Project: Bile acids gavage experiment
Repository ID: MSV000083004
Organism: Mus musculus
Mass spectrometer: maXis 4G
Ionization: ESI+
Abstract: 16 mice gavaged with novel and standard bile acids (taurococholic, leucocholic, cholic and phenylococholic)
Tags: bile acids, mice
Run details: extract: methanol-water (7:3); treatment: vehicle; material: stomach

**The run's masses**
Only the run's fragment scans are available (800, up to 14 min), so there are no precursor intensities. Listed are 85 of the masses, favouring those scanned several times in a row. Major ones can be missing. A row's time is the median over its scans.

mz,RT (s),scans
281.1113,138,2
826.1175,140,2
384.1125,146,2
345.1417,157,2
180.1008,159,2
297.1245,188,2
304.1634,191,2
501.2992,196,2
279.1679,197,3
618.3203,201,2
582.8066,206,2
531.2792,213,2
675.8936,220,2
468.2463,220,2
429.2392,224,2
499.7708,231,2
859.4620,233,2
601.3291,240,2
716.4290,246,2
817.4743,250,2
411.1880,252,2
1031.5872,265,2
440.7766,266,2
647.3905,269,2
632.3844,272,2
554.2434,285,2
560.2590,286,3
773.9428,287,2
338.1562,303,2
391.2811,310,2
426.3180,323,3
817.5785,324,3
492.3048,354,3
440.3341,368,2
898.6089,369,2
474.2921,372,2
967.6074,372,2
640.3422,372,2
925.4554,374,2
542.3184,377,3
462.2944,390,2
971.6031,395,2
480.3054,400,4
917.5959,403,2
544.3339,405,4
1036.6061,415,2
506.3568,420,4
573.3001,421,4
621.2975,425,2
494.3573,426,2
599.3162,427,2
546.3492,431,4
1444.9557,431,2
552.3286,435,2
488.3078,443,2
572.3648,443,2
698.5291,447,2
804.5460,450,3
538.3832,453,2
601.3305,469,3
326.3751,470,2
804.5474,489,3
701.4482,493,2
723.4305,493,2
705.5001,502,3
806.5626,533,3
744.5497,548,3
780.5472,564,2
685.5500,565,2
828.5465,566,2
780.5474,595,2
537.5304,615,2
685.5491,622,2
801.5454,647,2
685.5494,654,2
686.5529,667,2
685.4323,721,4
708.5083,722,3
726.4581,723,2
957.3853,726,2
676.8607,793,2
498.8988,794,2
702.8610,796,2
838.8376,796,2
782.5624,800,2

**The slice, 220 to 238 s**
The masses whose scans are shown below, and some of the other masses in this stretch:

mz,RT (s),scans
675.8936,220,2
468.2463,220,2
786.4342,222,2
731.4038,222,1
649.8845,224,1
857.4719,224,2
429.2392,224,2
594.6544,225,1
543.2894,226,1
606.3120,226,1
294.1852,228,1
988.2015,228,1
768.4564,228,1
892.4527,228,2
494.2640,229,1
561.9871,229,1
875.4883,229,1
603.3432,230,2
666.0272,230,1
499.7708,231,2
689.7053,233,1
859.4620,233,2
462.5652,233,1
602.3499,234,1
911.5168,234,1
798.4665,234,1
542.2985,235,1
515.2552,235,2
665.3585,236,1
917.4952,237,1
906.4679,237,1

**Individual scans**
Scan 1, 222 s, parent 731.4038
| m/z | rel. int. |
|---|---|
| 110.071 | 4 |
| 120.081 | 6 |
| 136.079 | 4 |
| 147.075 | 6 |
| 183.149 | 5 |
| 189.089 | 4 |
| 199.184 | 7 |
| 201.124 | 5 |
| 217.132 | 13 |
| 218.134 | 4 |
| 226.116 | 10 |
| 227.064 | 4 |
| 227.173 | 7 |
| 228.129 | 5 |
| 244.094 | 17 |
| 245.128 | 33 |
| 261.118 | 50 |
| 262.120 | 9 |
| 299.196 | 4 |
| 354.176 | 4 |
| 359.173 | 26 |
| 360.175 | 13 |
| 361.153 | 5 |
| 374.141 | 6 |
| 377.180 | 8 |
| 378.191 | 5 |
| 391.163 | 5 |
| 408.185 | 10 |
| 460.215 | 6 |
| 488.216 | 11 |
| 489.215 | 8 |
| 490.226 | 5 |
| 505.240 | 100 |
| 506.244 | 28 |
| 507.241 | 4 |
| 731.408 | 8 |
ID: C35H55N8O9+; most likely C35H54N8O9 as [M+H]+. No structure assigned. Estimated probability 0.86. Likely class: Polypeptides. This scan alone may not settle the call.

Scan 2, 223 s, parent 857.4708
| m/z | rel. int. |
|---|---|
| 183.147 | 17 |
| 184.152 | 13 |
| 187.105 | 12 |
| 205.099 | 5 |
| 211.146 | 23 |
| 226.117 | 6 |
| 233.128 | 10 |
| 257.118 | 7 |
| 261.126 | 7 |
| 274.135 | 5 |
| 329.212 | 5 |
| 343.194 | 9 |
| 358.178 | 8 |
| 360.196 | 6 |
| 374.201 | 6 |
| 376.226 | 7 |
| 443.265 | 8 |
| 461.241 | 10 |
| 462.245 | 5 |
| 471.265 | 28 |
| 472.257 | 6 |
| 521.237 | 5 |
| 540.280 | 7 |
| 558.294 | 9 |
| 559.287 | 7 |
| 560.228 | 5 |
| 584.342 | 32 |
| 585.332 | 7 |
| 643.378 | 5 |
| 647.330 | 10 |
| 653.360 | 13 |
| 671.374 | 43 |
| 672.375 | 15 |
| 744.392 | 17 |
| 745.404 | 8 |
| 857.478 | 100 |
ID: Ion formula probably C42H65N8O11+. Estimated probability 0.69.

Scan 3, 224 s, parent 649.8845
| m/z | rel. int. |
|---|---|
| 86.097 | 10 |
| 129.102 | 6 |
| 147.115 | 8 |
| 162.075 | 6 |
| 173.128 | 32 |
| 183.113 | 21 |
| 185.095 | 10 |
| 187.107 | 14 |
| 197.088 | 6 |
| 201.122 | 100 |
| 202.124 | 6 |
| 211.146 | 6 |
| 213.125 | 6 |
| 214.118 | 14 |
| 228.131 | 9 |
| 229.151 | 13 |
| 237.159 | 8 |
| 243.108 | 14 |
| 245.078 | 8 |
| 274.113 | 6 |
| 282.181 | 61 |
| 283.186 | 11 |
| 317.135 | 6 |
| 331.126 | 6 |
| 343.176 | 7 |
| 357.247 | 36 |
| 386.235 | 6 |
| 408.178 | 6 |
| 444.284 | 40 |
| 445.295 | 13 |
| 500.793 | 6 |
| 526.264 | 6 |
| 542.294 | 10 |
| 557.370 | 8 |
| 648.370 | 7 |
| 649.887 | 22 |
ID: Low-mass fragments fit 86.097 C5H12N+. No formula scored well. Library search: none.

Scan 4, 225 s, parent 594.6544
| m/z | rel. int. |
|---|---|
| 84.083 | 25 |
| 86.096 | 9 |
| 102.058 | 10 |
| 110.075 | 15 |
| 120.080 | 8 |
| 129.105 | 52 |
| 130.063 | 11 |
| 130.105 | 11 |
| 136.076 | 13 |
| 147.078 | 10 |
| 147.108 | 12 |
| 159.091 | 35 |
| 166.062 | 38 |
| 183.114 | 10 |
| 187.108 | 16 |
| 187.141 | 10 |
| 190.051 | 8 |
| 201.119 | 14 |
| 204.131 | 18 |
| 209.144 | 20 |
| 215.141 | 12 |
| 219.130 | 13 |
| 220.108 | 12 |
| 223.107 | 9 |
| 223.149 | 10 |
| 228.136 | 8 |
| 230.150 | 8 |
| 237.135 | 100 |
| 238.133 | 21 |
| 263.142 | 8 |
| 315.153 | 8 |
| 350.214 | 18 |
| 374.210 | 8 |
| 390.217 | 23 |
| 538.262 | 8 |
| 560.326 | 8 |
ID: Low-mass fragments fit 86.096 C5H12N+. No formula scored well. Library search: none.

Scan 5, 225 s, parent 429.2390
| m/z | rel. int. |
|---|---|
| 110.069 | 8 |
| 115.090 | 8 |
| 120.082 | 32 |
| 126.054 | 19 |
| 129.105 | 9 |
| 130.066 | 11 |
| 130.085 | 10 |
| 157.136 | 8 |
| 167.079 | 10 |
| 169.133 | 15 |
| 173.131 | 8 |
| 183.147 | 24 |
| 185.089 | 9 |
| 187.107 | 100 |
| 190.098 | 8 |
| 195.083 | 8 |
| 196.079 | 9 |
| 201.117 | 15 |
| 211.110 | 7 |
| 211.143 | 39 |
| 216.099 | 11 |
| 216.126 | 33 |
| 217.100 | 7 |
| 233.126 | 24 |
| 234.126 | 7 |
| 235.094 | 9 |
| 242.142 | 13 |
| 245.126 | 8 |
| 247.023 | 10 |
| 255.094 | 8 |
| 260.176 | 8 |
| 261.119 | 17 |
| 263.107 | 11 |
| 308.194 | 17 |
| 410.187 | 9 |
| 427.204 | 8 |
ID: Low-mass fragments fit 130.066 C9H8N+, 120.082 C8H10N+. No formula scored well. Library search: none.

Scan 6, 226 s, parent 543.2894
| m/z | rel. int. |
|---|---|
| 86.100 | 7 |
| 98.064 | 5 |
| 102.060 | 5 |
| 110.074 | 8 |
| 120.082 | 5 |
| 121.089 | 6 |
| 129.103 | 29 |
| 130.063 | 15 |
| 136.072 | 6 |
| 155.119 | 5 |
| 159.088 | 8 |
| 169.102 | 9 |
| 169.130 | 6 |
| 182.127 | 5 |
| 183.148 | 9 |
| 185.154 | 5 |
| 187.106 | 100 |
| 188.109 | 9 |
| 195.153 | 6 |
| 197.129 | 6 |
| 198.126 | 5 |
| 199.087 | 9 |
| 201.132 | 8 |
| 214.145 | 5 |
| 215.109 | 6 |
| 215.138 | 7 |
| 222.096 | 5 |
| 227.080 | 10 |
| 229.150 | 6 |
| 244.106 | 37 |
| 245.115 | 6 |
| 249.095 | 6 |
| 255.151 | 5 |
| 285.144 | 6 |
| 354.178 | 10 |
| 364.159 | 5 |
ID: Low-mass fragments fit 169.102 C13H13+, 120.082 C8H10N+. No formula scored well. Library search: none.

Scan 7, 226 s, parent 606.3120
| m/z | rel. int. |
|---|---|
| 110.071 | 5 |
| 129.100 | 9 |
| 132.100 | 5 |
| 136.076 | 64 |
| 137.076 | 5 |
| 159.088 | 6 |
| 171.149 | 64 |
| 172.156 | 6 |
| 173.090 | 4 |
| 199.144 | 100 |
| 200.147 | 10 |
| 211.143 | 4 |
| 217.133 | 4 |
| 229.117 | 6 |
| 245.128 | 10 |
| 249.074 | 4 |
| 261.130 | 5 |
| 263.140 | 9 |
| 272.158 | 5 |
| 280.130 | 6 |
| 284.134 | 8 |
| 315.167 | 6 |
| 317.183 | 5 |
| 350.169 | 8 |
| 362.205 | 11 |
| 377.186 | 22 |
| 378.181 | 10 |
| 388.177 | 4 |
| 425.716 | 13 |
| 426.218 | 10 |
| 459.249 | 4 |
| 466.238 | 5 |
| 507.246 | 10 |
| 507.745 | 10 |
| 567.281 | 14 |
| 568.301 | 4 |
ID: Ion formula probably C29H44N5O9+. This scan alone may not settle the call. Estimated probability 0.72.

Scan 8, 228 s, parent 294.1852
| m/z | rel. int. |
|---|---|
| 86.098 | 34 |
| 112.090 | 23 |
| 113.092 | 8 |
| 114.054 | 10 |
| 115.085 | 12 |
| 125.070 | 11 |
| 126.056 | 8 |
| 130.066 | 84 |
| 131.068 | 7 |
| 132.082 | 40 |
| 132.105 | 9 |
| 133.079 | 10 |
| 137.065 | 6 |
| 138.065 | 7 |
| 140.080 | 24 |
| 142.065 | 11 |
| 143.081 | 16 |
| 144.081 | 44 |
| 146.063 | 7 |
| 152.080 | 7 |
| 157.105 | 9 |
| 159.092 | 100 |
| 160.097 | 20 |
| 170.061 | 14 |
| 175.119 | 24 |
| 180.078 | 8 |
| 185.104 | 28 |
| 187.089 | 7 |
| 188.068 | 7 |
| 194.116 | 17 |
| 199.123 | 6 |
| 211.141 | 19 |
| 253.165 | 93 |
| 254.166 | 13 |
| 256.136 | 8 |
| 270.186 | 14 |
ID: Low-mass fragments fit 144.081 C10H10N+, 142.065 C10H8N+, 132.082 C9H10N+, 130.066 C9H8N+, 86.098 C5H12N+. No formula scored well. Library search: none.

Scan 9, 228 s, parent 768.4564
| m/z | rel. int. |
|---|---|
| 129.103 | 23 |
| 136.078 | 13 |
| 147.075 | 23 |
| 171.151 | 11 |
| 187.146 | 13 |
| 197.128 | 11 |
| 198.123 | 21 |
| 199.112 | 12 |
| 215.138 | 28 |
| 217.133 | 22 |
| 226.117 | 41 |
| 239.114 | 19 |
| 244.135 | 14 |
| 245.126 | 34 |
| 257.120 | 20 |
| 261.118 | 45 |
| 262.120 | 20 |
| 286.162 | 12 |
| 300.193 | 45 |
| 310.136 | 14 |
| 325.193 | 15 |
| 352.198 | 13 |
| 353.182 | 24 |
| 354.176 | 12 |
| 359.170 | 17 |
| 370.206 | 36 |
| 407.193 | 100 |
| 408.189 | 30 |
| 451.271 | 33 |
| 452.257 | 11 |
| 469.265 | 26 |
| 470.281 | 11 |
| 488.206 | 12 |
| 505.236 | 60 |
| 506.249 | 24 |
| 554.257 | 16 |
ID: Low-mass fragments fit 171.151 C9H19N2O+. No formula scored well. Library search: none.

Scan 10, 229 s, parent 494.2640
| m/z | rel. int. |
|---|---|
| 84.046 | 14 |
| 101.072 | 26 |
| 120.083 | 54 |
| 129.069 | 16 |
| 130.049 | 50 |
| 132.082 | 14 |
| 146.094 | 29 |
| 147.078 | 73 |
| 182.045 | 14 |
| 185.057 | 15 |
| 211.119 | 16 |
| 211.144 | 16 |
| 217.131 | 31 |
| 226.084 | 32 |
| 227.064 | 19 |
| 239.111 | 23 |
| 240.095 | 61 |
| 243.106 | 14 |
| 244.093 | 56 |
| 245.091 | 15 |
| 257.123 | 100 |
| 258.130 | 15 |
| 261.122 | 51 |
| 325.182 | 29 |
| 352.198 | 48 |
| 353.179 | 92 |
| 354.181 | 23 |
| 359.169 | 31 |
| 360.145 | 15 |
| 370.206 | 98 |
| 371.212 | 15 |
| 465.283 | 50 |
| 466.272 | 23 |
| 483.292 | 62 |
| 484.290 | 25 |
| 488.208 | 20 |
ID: Losses from the precursor: CO to 466.272. Low-mass fragments fit 132.082 C9H10N+, 101.072 C4H9N2O+, 84.046 C4H6NO+. No formula scored well. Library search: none.

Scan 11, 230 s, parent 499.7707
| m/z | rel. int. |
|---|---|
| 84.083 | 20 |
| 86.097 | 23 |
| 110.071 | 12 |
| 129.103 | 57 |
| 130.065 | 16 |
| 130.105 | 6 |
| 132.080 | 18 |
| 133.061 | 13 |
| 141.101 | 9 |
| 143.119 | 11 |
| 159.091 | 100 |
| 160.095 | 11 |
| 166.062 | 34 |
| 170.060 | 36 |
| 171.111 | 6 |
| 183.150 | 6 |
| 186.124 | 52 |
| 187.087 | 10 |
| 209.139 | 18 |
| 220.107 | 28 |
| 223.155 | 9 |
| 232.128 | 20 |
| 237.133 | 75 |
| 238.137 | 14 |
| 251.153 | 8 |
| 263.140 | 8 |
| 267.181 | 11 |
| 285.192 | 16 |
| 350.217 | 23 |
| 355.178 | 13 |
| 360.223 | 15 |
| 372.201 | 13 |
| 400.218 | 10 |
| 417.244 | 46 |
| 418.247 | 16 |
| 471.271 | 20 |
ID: Low-mass fragments fit 143.119 C7H15N2O+, 132.080 C9H10N+, 130.065 C9H8N+, 110.071 C5H8N3+, 86.097 C5H12N+. No formula scored well. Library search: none.

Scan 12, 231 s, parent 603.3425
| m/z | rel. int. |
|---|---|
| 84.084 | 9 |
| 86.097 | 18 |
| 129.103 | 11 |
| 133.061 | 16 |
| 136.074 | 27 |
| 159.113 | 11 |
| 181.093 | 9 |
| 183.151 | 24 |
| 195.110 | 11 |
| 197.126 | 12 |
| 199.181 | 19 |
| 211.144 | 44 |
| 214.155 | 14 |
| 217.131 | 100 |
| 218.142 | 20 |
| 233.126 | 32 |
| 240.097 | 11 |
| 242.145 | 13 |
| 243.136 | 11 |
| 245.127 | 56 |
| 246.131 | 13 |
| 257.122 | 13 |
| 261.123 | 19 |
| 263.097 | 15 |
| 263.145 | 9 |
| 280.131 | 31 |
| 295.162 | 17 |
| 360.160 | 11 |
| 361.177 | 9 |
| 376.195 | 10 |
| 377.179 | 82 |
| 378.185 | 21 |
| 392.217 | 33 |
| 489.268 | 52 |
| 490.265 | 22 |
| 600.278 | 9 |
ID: C30H47N6O7+; most likely C30H46N6O7 as [M+H]+. No structure assigned. This scan alone may not settle the call. Estimated probability 0.85.

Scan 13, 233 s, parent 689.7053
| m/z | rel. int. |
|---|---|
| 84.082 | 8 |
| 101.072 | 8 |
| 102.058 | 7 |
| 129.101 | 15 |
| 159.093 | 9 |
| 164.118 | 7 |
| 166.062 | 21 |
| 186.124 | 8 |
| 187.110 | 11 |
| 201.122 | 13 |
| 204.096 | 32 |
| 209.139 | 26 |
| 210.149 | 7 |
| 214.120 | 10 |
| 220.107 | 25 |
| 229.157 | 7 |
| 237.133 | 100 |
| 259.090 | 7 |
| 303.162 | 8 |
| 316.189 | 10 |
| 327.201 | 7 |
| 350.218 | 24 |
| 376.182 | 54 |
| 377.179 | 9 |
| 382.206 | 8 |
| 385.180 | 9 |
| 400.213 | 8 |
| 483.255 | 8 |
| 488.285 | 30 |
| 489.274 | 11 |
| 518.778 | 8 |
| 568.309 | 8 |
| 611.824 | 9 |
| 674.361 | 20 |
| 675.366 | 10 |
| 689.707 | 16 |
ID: Low-mass fragments fit 164.118 C9H14N3+, 101.072 C4H9N2O+, 84.082 C5H10N+. No formula scored well. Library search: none.

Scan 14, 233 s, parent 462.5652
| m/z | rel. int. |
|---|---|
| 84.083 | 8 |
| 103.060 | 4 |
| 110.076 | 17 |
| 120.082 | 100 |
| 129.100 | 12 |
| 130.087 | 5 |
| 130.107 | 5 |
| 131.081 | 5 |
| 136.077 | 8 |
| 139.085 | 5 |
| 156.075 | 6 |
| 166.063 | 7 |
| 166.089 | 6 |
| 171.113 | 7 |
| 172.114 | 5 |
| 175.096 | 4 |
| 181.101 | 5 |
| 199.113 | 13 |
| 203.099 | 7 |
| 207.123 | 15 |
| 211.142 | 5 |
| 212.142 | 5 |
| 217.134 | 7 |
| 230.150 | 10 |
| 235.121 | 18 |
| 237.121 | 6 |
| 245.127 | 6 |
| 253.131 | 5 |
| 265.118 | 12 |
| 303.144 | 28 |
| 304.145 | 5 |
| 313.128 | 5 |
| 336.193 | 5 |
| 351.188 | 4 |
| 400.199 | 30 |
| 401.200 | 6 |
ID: Low-mass fragments fit 136.077 C8H10NO+, 130.087 C6H12NO2+, 120.082 C8H10N+. No formula scored well. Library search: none.

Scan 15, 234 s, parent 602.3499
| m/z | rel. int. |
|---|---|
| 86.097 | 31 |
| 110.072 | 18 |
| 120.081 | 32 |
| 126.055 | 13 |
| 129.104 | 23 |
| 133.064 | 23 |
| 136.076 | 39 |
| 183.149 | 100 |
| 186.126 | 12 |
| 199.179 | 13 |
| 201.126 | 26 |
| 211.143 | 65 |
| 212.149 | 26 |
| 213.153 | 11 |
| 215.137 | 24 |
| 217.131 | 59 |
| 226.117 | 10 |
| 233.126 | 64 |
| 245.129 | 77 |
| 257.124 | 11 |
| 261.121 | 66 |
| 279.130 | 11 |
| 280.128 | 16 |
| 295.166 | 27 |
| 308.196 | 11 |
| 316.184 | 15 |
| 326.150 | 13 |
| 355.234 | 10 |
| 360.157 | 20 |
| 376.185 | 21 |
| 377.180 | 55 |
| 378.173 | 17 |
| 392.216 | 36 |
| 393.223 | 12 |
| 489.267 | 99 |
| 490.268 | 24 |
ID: Ion formula probably C31H48N5O7+. Estimated probability 0.54.

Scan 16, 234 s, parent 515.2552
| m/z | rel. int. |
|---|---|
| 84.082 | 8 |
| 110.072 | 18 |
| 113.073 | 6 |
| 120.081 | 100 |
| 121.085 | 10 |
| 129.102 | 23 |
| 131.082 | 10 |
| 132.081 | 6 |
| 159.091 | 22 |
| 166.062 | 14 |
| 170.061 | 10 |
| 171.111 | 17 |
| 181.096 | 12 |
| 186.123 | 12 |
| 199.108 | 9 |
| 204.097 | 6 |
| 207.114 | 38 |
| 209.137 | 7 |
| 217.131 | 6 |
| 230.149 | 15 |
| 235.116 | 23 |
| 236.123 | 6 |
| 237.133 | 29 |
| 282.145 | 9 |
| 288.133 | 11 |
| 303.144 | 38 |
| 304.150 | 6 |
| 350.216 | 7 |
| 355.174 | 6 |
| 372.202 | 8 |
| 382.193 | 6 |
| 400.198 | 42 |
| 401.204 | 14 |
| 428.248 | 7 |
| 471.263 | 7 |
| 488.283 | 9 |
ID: Low-mass fragments fit 132.081 C9H10N+, 120.081 C8H10N+, 84.082 C5H10N+. No formula scored well. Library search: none.

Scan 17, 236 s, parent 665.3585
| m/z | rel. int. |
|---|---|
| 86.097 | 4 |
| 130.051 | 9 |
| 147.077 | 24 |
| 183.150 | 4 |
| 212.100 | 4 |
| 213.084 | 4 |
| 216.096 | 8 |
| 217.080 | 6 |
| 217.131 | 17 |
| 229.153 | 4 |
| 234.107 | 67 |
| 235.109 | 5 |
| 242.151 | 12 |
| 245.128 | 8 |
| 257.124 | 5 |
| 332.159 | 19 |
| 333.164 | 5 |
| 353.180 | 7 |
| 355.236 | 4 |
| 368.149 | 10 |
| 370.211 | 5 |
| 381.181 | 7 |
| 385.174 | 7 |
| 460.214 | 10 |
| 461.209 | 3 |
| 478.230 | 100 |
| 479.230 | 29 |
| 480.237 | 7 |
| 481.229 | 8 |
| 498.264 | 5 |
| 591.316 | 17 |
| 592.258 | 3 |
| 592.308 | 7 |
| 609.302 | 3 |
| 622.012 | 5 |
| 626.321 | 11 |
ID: Low-mass fragments fit 147.077 C5H11N2O3+, 130.051 C5H8NO3+. No formula scored well. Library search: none.

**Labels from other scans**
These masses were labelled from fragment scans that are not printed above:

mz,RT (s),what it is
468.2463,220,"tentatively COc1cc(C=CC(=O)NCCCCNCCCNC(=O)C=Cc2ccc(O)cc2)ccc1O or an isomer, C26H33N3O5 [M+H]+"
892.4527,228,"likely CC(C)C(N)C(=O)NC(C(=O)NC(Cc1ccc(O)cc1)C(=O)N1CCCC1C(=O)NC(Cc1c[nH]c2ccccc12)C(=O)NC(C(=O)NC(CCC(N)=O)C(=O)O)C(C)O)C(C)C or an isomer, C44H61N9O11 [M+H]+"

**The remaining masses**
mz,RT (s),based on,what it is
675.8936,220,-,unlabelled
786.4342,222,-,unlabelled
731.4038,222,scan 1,probably C35H54N8O9 [M+H]+
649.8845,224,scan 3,unlabelled
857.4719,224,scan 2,tentatively C42H65N8O11+
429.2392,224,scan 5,unlabelled
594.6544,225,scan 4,unlabelled
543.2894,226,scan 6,unlabelled
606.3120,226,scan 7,tentatively C29H44N5O9+
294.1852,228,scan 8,unlabelled
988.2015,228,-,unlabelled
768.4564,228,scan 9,unlabelled
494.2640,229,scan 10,unlabelled
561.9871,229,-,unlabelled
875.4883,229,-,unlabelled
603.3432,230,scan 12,probably C30H46N6O7 [M+H]+
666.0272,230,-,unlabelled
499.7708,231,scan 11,unlabelled
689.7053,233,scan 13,unlabelled
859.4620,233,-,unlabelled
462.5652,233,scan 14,unlabelled
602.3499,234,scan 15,tentatively C31H48N5O7+
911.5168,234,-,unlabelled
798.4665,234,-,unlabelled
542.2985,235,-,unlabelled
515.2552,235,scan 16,unlabelled
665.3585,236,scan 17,unlabelled
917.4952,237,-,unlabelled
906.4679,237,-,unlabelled